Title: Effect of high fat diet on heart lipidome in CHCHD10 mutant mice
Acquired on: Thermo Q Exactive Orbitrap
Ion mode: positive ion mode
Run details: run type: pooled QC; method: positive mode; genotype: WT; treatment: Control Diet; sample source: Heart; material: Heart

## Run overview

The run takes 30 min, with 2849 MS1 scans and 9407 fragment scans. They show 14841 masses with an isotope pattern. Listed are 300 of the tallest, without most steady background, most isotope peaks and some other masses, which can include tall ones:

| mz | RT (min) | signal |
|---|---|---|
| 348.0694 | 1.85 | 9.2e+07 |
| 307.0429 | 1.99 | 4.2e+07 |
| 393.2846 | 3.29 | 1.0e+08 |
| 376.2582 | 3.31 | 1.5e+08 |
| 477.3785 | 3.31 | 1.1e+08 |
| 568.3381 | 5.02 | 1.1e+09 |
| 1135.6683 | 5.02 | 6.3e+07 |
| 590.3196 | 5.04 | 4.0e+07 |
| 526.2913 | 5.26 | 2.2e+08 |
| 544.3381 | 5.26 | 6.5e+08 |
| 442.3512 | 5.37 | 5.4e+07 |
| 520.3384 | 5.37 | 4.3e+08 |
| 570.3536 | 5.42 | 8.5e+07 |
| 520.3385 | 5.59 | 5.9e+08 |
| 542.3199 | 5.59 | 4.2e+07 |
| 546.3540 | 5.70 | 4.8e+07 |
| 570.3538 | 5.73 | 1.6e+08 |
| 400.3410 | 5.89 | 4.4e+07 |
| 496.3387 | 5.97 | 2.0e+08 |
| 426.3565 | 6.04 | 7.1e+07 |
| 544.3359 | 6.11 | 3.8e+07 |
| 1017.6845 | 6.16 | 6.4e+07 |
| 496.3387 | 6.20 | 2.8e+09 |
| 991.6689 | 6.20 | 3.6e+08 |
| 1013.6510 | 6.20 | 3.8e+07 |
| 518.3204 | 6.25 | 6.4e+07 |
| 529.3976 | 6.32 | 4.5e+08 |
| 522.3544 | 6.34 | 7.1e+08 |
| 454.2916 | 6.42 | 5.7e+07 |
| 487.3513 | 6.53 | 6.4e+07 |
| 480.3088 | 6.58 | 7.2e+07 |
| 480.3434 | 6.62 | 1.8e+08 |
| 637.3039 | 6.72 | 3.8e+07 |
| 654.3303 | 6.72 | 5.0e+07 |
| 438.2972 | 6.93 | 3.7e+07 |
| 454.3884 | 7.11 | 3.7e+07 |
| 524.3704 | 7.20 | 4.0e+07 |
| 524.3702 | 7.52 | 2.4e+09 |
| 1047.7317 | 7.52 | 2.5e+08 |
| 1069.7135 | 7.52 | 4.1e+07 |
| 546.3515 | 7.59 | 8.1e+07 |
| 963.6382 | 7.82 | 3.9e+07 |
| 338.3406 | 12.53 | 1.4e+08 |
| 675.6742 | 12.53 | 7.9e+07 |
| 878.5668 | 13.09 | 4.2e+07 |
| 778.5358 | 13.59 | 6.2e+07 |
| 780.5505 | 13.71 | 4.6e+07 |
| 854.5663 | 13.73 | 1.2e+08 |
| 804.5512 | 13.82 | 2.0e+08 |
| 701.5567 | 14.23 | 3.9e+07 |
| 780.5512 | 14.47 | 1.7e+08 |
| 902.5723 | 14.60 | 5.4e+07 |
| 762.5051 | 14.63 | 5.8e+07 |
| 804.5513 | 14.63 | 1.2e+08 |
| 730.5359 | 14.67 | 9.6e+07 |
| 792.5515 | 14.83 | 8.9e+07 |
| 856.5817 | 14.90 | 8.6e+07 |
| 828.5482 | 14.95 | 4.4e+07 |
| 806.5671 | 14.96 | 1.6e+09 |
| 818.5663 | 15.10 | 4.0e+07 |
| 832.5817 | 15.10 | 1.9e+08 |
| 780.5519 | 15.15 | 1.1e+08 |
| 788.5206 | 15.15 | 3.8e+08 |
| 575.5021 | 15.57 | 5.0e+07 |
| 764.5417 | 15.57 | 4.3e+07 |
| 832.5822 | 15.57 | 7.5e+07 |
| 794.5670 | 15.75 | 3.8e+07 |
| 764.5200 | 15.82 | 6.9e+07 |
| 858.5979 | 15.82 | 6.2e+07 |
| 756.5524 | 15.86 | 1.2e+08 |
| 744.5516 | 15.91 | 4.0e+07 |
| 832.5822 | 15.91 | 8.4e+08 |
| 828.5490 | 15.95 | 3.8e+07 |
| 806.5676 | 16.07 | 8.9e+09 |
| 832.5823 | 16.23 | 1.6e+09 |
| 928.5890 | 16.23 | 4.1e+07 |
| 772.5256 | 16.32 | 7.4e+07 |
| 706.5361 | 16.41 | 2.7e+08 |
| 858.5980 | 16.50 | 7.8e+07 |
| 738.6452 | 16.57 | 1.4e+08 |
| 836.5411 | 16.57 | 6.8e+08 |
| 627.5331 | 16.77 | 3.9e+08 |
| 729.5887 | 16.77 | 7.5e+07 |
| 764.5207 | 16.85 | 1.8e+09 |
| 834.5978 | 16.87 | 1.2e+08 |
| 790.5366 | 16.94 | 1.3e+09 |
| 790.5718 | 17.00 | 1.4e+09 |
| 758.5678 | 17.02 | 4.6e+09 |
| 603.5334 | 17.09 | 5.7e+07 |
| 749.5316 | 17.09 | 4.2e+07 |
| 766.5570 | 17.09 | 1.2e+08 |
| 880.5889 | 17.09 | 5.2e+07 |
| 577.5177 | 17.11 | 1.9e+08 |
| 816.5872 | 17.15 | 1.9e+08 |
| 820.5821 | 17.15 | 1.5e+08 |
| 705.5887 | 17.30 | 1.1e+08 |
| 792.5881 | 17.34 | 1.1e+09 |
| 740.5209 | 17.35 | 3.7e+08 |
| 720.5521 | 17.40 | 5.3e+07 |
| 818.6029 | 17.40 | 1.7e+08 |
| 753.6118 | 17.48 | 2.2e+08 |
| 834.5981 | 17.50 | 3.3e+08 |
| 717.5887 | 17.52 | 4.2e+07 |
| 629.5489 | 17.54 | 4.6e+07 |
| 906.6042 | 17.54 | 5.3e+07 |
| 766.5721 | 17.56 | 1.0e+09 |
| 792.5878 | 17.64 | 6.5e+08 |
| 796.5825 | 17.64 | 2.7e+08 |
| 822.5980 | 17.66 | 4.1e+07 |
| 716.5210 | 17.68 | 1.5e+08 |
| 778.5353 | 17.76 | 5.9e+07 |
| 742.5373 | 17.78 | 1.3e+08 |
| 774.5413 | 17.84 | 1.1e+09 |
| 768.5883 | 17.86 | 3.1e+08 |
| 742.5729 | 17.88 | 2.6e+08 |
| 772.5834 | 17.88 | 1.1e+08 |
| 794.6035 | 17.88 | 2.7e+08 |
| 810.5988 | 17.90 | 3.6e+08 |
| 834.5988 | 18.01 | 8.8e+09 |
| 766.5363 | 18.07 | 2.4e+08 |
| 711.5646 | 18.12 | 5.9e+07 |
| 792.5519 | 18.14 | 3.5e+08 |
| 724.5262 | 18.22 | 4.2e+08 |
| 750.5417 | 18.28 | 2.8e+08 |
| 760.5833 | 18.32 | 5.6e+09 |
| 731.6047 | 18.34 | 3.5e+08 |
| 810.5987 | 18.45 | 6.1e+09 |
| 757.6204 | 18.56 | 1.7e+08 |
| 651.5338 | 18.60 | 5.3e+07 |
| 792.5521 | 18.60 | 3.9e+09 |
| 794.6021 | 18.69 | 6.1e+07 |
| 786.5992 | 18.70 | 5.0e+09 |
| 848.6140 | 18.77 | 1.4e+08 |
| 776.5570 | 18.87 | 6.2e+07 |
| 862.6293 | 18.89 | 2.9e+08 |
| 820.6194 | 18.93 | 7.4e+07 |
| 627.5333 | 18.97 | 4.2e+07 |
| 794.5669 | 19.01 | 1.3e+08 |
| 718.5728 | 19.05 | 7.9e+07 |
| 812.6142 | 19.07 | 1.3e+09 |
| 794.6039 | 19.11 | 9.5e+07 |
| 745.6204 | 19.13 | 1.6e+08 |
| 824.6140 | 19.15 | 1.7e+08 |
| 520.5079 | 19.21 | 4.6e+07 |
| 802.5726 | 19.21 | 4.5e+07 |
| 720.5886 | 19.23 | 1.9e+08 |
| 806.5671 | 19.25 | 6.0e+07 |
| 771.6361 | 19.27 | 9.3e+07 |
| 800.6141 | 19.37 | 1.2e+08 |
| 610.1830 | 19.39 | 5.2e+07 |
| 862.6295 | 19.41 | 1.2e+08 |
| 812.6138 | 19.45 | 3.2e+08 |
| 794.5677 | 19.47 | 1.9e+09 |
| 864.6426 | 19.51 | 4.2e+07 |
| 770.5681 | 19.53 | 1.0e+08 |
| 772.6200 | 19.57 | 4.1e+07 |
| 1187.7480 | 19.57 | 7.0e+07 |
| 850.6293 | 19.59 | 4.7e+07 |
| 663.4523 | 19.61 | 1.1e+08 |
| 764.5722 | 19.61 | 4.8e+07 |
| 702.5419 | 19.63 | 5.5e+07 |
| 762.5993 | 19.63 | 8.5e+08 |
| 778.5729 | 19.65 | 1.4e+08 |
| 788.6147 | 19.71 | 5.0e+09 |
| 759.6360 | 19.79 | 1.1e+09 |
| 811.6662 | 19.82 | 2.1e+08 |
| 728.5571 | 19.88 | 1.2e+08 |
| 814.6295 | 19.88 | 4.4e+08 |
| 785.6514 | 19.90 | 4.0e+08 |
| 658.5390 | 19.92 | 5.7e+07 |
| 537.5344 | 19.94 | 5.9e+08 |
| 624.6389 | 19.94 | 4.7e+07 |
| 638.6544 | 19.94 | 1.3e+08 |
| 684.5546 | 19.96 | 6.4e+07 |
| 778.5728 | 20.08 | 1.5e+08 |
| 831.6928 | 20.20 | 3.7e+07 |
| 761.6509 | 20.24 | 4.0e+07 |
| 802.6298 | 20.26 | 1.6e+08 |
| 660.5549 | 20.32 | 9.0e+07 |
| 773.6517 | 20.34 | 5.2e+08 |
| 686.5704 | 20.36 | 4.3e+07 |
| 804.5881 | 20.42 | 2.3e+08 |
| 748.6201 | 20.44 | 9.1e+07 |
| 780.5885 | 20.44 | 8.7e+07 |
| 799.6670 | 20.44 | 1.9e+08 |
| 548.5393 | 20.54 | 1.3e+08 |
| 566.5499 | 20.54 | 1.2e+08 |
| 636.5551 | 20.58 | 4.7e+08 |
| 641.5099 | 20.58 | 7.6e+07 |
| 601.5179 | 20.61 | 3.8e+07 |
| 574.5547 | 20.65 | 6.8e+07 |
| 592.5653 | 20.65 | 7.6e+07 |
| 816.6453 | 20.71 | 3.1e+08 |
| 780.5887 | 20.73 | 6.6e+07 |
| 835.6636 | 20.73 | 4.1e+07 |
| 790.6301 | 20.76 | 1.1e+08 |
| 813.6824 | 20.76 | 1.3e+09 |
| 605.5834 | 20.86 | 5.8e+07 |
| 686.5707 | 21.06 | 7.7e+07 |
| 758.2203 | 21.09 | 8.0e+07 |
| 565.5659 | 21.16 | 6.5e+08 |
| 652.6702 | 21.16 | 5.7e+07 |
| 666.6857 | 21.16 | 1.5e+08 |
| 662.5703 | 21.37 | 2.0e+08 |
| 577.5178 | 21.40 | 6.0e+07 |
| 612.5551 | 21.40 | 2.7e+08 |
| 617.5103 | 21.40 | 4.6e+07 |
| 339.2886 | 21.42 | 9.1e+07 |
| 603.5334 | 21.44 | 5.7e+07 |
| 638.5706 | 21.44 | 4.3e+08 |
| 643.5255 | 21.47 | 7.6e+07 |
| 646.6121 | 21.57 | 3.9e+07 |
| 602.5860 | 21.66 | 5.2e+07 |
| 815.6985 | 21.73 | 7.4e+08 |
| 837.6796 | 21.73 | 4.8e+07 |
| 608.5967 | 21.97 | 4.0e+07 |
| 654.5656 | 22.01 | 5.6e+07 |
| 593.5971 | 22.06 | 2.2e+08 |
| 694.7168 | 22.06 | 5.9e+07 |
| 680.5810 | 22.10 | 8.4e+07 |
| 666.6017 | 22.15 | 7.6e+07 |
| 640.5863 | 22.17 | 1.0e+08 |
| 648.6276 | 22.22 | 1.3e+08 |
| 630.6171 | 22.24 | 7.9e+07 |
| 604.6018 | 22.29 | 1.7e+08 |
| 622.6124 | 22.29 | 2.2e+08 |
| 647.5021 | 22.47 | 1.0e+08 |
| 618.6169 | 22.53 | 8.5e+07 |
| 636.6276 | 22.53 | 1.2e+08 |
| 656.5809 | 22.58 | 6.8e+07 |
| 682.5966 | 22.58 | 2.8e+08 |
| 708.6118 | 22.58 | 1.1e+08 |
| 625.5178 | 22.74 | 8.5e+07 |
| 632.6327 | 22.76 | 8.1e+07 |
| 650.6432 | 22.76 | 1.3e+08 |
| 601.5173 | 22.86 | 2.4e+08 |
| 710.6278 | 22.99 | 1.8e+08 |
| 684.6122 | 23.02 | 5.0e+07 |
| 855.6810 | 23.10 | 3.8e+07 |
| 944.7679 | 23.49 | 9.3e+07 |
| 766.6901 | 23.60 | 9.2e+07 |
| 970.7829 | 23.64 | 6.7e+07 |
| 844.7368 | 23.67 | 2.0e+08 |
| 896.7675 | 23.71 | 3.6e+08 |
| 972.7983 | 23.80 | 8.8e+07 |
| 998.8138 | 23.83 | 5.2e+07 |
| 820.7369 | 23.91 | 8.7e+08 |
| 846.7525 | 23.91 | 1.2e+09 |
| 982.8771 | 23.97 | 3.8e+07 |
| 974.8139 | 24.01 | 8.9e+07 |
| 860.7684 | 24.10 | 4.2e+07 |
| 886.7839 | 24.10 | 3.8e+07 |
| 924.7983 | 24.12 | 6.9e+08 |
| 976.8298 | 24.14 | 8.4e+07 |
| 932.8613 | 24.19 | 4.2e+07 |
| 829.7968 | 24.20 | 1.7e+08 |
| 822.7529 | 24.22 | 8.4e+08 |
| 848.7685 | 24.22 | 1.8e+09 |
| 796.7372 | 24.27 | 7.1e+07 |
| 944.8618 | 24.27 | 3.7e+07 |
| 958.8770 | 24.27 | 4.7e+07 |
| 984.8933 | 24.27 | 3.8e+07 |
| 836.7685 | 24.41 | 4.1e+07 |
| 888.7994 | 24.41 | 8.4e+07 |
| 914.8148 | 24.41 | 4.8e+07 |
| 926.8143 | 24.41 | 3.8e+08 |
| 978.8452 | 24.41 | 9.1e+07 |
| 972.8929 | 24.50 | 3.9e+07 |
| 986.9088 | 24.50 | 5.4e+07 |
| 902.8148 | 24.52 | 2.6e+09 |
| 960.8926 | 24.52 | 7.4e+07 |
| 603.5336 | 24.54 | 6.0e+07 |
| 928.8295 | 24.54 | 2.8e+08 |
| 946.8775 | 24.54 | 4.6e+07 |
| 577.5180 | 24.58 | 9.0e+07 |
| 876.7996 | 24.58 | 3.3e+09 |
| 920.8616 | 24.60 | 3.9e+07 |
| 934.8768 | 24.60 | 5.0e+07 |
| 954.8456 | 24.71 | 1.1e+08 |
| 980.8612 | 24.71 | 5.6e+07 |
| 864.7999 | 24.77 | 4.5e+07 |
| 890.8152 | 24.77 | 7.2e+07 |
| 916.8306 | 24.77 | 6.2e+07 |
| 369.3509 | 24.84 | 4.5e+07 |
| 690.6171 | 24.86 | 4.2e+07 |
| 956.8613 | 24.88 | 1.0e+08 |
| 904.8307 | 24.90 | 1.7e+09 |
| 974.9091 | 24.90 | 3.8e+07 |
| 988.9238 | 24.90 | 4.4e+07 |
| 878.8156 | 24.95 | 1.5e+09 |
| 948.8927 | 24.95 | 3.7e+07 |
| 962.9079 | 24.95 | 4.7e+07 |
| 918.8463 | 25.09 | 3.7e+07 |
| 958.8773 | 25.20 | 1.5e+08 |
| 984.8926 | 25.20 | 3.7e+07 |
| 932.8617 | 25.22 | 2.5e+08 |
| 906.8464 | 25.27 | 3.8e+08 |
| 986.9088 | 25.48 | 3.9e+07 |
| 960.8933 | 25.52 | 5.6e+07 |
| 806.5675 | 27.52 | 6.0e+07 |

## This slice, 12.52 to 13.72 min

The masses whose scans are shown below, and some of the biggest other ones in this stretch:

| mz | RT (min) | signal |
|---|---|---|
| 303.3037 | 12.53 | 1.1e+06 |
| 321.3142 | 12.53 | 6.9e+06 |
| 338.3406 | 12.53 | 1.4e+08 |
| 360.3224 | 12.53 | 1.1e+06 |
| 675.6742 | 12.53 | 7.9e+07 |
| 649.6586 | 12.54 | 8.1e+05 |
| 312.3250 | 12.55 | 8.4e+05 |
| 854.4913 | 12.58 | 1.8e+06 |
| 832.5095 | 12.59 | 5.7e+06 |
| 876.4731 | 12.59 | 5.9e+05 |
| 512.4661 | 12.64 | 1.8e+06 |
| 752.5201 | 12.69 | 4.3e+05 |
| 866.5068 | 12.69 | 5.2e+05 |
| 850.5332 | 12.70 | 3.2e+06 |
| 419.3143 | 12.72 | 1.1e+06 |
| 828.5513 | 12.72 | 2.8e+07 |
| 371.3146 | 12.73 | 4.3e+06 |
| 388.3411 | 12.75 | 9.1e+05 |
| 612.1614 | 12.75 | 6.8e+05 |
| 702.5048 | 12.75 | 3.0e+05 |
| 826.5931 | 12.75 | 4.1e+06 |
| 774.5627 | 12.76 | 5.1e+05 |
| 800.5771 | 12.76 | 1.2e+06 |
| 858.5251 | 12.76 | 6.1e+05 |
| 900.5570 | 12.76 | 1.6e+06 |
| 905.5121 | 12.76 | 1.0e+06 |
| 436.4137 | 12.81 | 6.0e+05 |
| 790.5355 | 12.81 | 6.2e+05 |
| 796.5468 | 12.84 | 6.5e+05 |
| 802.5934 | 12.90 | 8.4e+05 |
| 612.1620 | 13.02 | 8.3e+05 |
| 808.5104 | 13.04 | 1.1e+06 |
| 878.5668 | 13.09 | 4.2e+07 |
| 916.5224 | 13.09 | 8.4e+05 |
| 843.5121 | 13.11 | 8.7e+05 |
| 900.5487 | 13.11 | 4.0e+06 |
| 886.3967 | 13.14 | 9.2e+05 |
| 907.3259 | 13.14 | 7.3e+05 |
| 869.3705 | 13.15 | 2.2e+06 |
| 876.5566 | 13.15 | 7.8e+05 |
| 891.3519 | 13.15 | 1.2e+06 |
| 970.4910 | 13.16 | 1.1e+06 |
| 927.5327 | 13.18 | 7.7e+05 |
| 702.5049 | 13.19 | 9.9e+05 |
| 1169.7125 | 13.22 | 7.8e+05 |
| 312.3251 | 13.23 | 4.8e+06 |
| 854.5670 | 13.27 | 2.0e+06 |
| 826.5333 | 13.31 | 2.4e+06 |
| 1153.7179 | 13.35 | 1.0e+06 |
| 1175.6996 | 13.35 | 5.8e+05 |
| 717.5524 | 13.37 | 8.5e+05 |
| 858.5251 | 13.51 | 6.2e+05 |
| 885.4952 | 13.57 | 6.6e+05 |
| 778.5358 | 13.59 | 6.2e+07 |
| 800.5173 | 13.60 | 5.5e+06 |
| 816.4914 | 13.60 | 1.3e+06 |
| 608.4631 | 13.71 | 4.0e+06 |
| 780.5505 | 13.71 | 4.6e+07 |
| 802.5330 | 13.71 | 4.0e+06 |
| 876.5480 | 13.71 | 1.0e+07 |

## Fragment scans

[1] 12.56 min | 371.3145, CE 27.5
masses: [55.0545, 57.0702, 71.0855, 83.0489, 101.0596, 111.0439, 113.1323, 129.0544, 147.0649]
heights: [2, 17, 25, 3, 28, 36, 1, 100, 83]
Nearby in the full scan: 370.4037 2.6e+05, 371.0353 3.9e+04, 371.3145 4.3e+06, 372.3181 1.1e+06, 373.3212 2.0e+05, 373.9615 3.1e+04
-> C22H42O4, seen as [M+H]+. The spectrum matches Di(2-ethylhexyl) adipate, CCCCC(CC)COC(=O)CCCCC(=O)OCC(CC)CCCC (MSI level 2).
Annotated peaks:
  m/z 55.0545 C4H7+
  m/z 57.0702 C4H9+
  m/z 71.0855 C5H11+
  m/z 101.0596 C5H9O2+
  m/z 111.0439 C6H7O2+
  m/z 129.0544 C6H9O3+
  m/z 147.0649 C6H11O4+

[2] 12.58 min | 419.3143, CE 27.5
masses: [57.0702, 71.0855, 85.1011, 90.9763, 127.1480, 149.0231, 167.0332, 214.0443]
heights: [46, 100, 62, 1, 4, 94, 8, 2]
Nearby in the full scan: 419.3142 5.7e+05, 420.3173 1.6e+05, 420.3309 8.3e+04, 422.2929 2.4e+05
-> C26H43O4+ fits the precursor's mass; [M+H]+ of C26H42O4. Structure not assigned.
Annotated peaks:
  m/z 57.0702 C4H9+
  m/z 71.0855 C5H11+
  m/z 85.1011 C6H13+
  m/z 127.1480 C9H19+
  m/z 149.0231 C8H5O3+
  m/z 167.0332 C8H7O4+

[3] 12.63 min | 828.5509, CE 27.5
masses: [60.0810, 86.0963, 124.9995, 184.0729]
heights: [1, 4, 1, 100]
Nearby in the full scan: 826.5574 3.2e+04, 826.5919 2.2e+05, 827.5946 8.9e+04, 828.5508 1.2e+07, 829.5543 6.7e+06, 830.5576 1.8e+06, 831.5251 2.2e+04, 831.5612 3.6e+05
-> Ion formula C46H80NNaO8P+; adduct and structure open. Likely class: Glycerophospholipids. This ion alone may not settle the call.
Annotated peaks:
  m/z 86.0963 C5H12N+

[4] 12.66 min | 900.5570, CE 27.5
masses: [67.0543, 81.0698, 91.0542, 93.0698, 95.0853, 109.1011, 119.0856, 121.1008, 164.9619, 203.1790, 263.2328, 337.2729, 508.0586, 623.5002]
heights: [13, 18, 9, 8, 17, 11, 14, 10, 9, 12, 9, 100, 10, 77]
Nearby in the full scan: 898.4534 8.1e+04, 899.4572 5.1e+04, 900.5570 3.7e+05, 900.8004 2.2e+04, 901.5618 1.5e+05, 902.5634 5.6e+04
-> Fragments are those of a phosphatidylinositol. Mass fits PI 38:6, C47H79O13P, as [M+NH4]+.
Annotated peaks:
  m/z 67.0543 C5H7+
  m/z 81.0698 C6H9+
  m/z 91.0542 C7H7+
  m/z 93.0698 C7H9+
  m/z 95.0853 C7H11+
  m/z 109.1011 C8H13+
  m/z 119.0856 C9H11+
  m/z 121.1008 C9H13+
  m/z 203.1790 C15H23+
  m/z 337.2729 C21H37O3+

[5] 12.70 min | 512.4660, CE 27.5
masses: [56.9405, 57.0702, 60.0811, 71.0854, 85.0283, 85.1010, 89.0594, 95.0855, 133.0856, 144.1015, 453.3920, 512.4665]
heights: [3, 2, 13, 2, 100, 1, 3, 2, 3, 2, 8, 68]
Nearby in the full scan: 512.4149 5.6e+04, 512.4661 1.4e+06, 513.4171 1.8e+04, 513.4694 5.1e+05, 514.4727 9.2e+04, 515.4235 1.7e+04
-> Lipid: CAR 24:0 (C31H61NO4, [M+H]+).
Annotated peaks:
  m/z 60.0811 C3H10N+
  m/z 85.0283 C4H5O2+
  m/z 453.3920 C28H53O4+ (C3H9N lost)
  m/z 512.4665 C31H62NO4+ precursor

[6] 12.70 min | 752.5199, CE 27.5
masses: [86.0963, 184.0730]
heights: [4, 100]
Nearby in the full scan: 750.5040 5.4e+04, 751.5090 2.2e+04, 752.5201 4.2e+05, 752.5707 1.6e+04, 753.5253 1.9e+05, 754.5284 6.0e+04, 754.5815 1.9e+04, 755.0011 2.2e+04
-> Ion formula C42H75NO8P+; adduct and structure open.

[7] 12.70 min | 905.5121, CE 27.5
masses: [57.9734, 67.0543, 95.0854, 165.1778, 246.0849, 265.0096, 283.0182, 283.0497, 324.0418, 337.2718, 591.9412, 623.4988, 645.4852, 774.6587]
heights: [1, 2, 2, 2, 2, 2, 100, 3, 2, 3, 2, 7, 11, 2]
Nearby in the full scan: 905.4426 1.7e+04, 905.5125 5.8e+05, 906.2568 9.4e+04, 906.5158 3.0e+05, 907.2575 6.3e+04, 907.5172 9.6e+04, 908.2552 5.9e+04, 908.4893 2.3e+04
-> Appears at about the same time as scan 4, and together they fit one molecule, C47H79O13P, as [M+NH4]+ there and [M+Na]+ here. [M+Na]+ of PI 38:6, C47H79O13P.
Annotated peaks:
  m/z 283.0182 C6H13NaO9P+

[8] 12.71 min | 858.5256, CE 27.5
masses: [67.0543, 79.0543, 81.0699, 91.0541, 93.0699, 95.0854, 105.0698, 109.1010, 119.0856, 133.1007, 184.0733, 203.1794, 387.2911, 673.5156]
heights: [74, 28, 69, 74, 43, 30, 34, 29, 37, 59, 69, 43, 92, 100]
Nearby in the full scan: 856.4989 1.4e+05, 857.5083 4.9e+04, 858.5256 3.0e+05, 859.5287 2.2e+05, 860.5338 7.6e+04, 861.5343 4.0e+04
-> Fragments are those of a phosphatidylserine. Mass fits PS 42:9, C48H76NO10P, as [M+H]+.
Annotated peaks:
  m/z 67.0543 C5H7+
  m/z 79.0543 C6H7+
  m/z 81.0699 C6H9+
  m/z 91.0541 C7H7+
  m/z 93.0699 C7H9+
  m/z 95.0854 C7H11+
  m/z 105.0698 C8H9+
  m/z 109.1010 C8H13+
  m/z 119.0856 C9H11+
  m/z 133.1007 C10H13+
  m/z 203.1794 C15H23+
  m/z 387.2911 C28H37N+•

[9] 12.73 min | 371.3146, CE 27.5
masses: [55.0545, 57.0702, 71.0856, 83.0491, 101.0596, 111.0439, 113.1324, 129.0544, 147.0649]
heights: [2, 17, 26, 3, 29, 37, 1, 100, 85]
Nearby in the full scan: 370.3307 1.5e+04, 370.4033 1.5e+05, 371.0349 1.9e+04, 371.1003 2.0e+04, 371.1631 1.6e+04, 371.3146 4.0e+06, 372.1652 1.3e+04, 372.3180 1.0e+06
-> Di(2-ethylhexyl) adipate, C22H42O4, [M+H]+, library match (level 2). SMILES CCCCC(CC)COC(=O)CCCCC(=O)OCC(CC)CCCC.
Annotated peaks:
  m/z 55.0545 C4H7+
  m/z 57.0702 C4H9+
  m/z 71.0856 C5H11+
  m/z 101.0596 C5H9O2+
  m/z 111.0439 C6H7O2+
  m/z 129.0544 C6H9O3+
  m/z 147.0649 C6H11O4+

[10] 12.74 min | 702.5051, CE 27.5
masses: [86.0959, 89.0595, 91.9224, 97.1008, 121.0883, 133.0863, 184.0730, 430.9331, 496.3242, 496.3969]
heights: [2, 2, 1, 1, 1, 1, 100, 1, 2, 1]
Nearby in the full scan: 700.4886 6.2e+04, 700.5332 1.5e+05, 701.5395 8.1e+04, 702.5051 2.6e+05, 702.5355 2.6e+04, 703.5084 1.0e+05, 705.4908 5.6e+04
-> Level 3: PC 30:2 | C38H72NO8P | [M+H]+.

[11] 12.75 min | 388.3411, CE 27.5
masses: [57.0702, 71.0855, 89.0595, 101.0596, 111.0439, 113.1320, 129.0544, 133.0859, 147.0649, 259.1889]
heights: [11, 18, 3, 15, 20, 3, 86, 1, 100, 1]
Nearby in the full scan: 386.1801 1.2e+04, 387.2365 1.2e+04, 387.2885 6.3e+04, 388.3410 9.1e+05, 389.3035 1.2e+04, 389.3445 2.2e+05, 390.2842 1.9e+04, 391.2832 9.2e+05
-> Ion formula C22H46NO4+; adduct and structure open.
Annotated peaks:
  m/z 57.0702 C4H9+
  m/z 71.0855 C5H11+
  m/z 101.0596 C5H9O2+
  m/z 111.0439 C6H7O2+
  m/z 129.0544 C6H9O3+
  m/z 147.0649 C6H11O4+

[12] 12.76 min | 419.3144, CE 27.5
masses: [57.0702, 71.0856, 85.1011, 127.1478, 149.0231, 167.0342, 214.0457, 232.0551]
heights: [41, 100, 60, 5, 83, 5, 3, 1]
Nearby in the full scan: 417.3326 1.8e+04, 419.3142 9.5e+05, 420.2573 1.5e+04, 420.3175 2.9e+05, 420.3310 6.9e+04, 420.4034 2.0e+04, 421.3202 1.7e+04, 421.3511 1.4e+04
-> Formula only (level 4): C26H42O4, [M+H]+.
Annotated peaks:
  m/z 57.0702 C4H9+
  m/z 71.0856 C5H11+
  m/z 85.1011 C6H13+
  m/z 127.1478 C9H19+
  m/z 149.0231 C8H5O3+
  m/z 167.0342 C8H7O4+

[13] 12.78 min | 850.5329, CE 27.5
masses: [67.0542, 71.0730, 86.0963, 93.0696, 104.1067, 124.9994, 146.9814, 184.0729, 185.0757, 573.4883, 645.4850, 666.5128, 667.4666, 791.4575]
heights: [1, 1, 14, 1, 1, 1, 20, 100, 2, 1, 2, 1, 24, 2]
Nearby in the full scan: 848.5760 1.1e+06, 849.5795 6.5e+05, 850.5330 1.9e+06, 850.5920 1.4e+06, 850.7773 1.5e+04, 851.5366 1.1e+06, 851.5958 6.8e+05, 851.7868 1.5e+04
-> Ion formula C48H78NNaO8P+; adduct and structure open. Likely class: Glycerophospholipids.
Annotated peaks:
  m/z 86.0963 C5H12N+
  m/z 146.9814 C2H5NaO4P+

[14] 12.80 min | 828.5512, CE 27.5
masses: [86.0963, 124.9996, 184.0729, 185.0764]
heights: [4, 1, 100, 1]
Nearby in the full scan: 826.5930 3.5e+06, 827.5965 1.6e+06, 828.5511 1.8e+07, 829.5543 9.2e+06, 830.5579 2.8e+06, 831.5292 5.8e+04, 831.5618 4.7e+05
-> Elutes with scan 13, and the two masses fit one molecule, C48H78NO8P, as [M+Na]+ there and [M+H]+ here. So this ion is probably C48H79NO8P+.
Annotated peaks:
  m/z 86.0963 C5H12N+

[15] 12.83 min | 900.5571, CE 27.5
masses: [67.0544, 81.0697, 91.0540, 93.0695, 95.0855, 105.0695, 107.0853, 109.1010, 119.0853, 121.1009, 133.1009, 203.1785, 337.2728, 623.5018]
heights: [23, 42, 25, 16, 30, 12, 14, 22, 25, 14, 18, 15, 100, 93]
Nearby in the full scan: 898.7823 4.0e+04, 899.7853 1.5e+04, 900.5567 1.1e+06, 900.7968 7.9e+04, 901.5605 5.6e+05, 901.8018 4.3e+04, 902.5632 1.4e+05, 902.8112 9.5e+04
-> PI 38:6, C47H79O13P, [M+NH4]+; phosphatidylinositol by its class-specific fragments.
Annotated peaks:
  m/z 67.0544 C5H7+
  m/z 81.0697 C6H9+
  m/z 91.0540 C7H7+
  m/z 93.0695 C7H9+
  m/z 95.0855 C7H11+
  m/z 105.0695 C8H9+
  m/z 107.0853 C8H11+
  m/z 109.1010 C8H13+
  m/z 119.0853 C9H11+
  m/z 121.1009 C9H13+
  m/z 133.1009 C10H13+
  m/z 203.1785 C15H23+
  m/z 337.2728 C21H37O3+

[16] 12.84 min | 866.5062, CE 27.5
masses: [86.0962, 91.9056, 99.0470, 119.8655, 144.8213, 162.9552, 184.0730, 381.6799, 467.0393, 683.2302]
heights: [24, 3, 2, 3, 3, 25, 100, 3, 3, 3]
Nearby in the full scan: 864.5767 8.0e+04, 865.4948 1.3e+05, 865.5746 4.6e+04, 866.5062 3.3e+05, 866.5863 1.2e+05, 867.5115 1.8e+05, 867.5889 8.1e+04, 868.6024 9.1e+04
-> Elutes with scan 14, and together they fit one molecule, C48H78NO8P, as [M+H]+ there and [M+K]+ here. A weak lead: PC 40:9, C48H78NO8P, [M+K]+. This ion alone may not settle the call.
Annotated peaks:
  m/z 86.0962 C5H12N+
  m/z 162.9552 C2H5KO4P+

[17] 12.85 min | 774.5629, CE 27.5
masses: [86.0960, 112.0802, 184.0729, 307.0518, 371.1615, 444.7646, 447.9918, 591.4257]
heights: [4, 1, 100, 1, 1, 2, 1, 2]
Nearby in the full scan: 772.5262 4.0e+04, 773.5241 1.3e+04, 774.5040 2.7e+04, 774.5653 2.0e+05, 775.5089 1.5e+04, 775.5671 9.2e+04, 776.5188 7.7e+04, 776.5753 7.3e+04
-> Likely formula C42H80NO9P ([M+H]+, ion C42H81NO9P+).

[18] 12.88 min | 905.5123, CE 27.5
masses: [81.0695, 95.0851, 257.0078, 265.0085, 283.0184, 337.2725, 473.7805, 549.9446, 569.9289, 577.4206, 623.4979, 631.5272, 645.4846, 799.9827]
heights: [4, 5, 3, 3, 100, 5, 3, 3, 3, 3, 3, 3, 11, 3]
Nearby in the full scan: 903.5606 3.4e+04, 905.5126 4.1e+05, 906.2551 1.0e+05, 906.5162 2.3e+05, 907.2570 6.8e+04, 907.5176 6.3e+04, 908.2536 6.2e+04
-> This mass peaks at the same time as that of scan 4, and the two masses fit one molecule, C47H79O13P, as [M+NH4]+ there and [M+Na]+ here. [M+Na]+ of PI 38:6, C47H79O13P.
Annotated peaks:
  m/z 95.0851 C7H11+
  m/z 283.0184 C6H13NaO9P+
  m/z 337.2725 C21H37O3+

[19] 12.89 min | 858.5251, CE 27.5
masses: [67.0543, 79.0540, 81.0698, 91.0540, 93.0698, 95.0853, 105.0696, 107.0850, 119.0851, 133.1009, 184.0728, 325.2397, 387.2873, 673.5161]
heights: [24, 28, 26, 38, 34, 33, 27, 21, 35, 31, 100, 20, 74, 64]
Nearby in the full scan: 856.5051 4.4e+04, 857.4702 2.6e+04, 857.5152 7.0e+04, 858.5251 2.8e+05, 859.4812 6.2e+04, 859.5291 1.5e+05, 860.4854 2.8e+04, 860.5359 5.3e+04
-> Fragments are those of a phosphatidylserine. Mass fits PS 42:9, C48H76NO10P, as [M+H]+.
Annotated peaks:
  m/z 67.0543 C5H7+
  m/z 79.0540 C6H7+
  m/z 81.0698 C6H9+
  m/z 91.0540 C7H7+
  m/z 93.0698 C7H9+
  m/z 95.0853 C7H11+
  m/z 105.0696 C8H9+
  m/z 107.0850 C8H11+
  m/z 119.0851 C9H11+
  m/z 133.1009 C10H13+
  m/z 325.2397 C22H31NO+•
  m/z 387.2873 C25H39O3+

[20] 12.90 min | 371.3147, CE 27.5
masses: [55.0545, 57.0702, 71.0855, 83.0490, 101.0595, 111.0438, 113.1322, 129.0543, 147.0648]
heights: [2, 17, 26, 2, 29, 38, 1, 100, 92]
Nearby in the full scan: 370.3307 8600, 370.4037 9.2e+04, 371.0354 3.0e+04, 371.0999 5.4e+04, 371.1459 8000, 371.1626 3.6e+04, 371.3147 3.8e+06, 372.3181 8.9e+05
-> Putatively Di(2-ethylhexyl) adipate (C22H42O4, [M+H]+): CCCCC(CC)COC(=O)CCCCC(=O)OCC(CC)CCCC.
Annotated peaks:
  m/z 55.0545 C4H7+
  m/z 57.0702 C4H9+
  m/z 71.0855 C5H11+
  m/z 101.0595 C5H9O2+
  m/z 111.0438 C6H7O2+
  m/z 129.0543 C6H9O3+
  m/z 147.0648 C6H11O4+

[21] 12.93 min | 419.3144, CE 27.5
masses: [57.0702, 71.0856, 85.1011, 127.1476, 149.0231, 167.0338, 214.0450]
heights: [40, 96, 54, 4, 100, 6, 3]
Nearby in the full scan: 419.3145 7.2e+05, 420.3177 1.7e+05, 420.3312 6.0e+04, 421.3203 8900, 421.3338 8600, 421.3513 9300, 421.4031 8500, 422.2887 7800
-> Formula only (level 4): C26H42O4, [M+H]+.
Annotated peaks:
  m/z 57.0702 C4H9+
  m/z 71.0856 C5H11+
  m/z 85.1011 C6H13+
  m/z 127.1476 C9H19+
  m/z 149.0231 C8H5O3+
  m/z 167.0338 C8H7O4+

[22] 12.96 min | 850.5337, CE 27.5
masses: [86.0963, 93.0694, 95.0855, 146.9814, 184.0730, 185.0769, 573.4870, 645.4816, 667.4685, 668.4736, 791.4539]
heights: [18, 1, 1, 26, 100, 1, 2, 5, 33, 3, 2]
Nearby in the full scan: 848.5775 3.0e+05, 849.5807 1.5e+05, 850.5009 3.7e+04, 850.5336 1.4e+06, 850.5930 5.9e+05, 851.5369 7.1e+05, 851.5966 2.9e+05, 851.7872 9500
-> Comes out with scan 16, and together they fit one molecule, C48H78NO8P, as [M+K]+ there and [M+Na]+ here. The ion is then C48H78NNaO8P+.
Annotated peaks:
  m/z 86.0963 C5H12N+
  m/z 146.9814 C2H5NaO4P+
  m/z 645.4816 C34H71NaO7P+

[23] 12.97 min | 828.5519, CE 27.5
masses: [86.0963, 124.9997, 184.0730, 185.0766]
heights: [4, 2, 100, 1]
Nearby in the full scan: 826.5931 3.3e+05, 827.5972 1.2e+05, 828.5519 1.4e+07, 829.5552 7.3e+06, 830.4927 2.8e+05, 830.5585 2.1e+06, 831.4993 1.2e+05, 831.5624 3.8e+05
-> Elutes with scan 16, and together they fit one molecule, C48H78NO8P, as [M+K]+ there and [M+H]+ here. The ion is then C48H79NO8P+.
Annotated peaks:
  m/z 86.0963 C5H12N+

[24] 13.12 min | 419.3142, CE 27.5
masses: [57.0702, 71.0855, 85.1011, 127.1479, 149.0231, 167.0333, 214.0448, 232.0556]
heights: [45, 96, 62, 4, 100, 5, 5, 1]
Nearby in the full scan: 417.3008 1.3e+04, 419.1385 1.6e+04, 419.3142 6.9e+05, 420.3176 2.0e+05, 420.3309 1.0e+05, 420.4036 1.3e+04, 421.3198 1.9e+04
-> Best formula C26H42O4 as [M+H]+; not identified further.
Annotated peaks:
  m/z 57.0702 C4H9+
  m/z 71.0855 C5H11+
  m/z 85.1011 C6H13+
  m/z 127.1479 C9H19+
  m/z 149.0231 C8H5O3+
  m/z 167.0333 C8H7O4+

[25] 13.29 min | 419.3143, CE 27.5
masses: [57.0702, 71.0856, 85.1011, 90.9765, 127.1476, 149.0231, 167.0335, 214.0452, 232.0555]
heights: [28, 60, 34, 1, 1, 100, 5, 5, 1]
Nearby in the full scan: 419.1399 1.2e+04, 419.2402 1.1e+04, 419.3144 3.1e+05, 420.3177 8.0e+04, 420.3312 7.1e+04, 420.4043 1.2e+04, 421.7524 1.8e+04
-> Level 4: C26H42O4 | [M+H]+.
Annotated peaks:
  m/z 57.0702 C4H9+
  m/z 71.0856 C5H11+
  m/z 85.1011 C6H13+
  m/z 149.0231 C8H5O3+
  m/z 167.0335 C8H7O4+

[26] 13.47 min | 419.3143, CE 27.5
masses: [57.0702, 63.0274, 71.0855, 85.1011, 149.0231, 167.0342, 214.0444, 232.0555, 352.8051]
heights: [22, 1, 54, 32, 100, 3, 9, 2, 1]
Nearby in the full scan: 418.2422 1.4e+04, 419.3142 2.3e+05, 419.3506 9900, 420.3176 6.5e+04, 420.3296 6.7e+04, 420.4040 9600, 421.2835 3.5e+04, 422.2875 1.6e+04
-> Level 4: C26H42O4 | [M+H]+.
Annotated peaks:
  m/z 57.0702 C4H9+
  m/z 71.0855 C5H11+
  m/z 85.1011 C6H13+
  m/z 149.0231 C8H5O3+

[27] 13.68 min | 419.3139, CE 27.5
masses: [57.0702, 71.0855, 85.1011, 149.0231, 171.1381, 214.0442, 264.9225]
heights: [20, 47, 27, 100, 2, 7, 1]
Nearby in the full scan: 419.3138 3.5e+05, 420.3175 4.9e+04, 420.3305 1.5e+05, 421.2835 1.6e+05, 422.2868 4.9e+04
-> Candidate ion formulas, none certain: C26H43O4+ 0.77. Top candidate: [M+H]+ of C26H42O4. Under C26H43O4+: assigned product ions: 149.0231 C8H5O3+, 85.1011 C6H13+, 71.0855 C5H11+, 57.0702 C4H9+. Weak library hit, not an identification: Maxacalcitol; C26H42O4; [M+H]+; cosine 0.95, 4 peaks.

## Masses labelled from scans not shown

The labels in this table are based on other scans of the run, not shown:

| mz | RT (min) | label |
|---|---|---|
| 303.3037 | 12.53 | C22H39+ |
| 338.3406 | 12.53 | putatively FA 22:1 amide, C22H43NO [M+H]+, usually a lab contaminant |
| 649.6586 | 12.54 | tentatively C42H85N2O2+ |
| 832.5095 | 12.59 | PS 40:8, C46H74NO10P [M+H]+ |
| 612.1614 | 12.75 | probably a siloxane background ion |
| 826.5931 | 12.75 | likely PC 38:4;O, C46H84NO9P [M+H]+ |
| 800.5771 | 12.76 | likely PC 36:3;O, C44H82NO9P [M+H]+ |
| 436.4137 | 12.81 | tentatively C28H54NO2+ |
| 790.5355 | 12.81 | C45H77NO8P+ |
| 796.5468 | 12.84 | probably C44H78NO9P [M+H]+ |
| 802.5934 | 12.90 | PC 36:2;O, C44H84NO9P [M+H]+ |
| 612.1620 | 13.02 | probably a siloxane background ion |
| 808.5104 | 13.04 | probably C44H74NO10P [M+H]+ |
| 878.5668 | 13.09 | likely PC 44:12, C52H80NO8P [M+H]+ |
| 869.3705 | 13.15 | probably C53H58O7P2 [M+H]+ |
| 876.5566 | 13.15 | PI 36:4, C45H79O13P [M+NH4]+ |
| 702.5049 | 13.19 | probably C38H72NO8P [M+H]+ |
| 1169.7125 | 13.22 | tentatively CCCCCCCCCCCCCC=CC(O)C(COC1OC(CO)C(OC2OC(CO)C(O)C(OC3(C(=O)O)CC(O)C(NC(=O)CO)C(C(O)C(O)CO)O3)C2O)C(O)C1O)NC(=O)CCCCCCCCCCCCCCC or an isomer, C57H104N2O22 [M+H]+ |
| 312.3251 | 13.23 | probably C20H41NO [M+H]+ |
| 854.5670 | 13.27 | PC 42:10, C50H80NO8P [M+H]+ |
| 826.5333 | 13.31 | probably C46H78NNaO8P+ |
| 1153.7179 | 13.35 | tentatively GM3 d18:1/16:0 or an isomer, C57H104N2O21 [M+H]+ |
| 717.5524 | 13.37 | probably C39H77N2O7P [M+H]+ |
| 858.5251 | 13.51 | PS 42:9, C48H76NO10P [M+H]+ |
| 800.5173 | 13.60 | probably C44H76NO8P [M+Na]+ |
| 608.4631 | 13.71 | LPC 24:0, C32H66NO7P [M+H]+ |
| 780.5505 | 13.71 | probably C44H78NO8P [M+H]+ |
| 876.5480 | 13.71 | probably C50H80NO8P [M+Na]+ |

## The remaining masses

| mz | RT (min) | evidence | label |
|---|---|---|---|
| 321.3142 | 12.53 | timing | probably [M+H-NH3]+ of the molecule that gives 338.3406 (putatively FA 22:1 amide), usually a lab contaminant |
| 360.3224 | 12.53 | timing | probably [M+Na]+ of the molecule that gives 338.3406 (putatively FA 22:1 amide), usually a lab contaminant |
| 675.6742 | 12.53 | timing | probably [2M+H]+ of the molecule that gives 338.3406 (putatively FA 22:1 amide), usually a lab contaminant |
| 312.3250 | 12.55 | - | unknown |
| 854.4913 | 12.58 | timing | probably [M+Na]+ of the molecule that gives 832.5095 (PS 40:8) |
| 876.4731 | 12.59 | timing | probably [M+2Na-H]+ of the molecule that gives 832.5095 (PS 40:8) |
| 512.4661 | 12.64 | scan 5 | CAR 24:0, C31H61NO4 [M+H]+ |
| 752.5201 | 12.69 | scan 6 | C42H75NO8P+ |
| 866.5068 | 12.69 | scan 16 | tentatively PC 40:9, C48H78NO8P [M+K]+ |
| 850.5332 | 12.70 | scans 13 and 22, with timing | probably [M+Na]+ of the molecule that gives 866.5068 (tentatively PC 40:9) |
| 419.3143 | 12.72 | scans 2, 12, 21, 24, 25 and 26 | probably C26H42O4 [M+H]+ |
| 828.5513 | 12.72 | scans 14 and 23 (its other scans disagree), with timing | probably [M+H]+ of the molecule that gives 866.5068 (tentatively PC 40:9) |
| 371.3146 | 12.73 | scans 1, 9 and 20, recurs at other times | putatively Di(2-ethylhexyl) adipate, C22H42O4 [M+H]+, usually a lab contaminant (perhaps background, or a peak's tail) |
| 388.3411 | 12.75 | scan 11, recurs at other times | C22H46NO4+ (perhaps background, or a peak's tail) |
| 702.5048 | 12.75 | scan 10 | PC 30:2, C38H72NO8P [M+H]+ |
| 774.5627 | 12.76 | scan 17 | probably C42H80NO9P [M+H]+ |
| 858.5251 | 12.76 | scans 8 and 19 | PS 42:9, C48H76NO10P [M+H]+ |
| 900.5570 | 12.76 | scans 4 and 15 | PI 38:6, C47H79O13P [M+NH4]+ |
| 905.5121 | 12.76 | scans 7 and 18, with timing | probably [M+Na]+ of the molecule that gives 900.5570 (PI 38:6) |
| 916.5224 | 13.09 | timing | probably [M+K]+ of the molecule that gives 878.5668 (likely PC 44:12) |
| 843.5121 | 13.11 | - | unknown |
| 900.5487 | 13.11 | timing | probably [M+Na]+ of the molecule that gives 878.5668 (likely PC 44:12) |
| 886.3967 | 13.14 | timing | probably [M+NH4]+ of the molecule that gives 869.3705 (C53H58O7P2) |
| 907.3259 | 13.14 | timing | probably [M+K]+ of the molecule that gives 869.3705 (C53H58O7P2) |
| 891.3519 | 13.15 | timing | probably [M+Na]+ of the molecule that gives 869.3705 (C53H58O7P2) |
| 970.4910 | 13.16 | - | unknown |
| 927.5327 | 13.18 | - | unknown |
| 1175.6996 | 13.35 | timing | probably [M+Na]+ of the molecule that gives 1153.7179 (tentatively GM3 d18:1/16:0 or an isomer) |
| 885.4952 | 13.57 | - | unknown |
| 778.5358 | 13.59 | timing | probably [M+H]+ of the molecule that gives 800.5173 (C44H76NO8P) |
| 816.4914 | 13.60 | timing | probably [M+K]+ of the molecule that gives 800.5173 (C44H76NO8P) |
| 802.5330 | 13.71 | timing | probably [M+Na]+ of the molecule that gives 780.5505 (C44H78NO8P) |

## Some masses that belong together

- At 12.53 min, 4 masses probably come from one molecule, putatively FA 22:1 amide (C22H43NO), usually a lab contaminant: 338.3406 [M+H]+, 360.3224 [M+Na]+, 675.6742 [2M+H]+ and 321.3142 [M+H-NH3]+.
- At 12.59 min, 3 masses probably come from one molecule, PS 40:8 (C46H74NO10P): 832.5095 [M+H]+, 854.4913 [M+Na]+ and 876.4731 [M+2Na-H]+.
- At 12.69 min, 3 masses probably come from one molecule, tentatively PC 40:9 (C48H78NO8P): 866.5068 [M+K]+, 828.5513 [M+H]+ and 850.5332 [M+Na]+.
- At 12.76 min, 2 masses probably come from one molecule, PI 38:6 (C47H79O13P): 900.5570 [M+NH4]+ and 905.5121 [M+Na]+.
- At 13.09 min, 3 masses probably come from one molecule, likely PC 44:12 (C52H80NO8P): 878.5668 [M+H]+, 900.5487 [M+Na]+ and 916.5224 [M+K]+.
- At 13.15 min, 4 masses probably come from one molecule, C53H58O7P2: 869.3705 [M+H]+, 891.3519 [M+Na]+, 886.3967 [M+NH4]+ and 907.3259 [M+K]+.
- At 13.35 min, 2 masses probably come from one molecule, tentatively GM3 d18:1/16:0 or an isomer (C57H104N2O21): 1153.7179 [M+H]+ and 1175.6996 [M+Na]+.
- At 13.60 min, 3 masses probably come from one molecule, C44H76NO8P: 800.5173 [M+Na]+, 778.5358 [M+H]+ and 816.4914 [M+K]+.
- At 13.71 min, 2 masses probably come from one molecule, C44H78NO8P: 780.5505 [M+H]+ and 802.5330 [M+Na]+.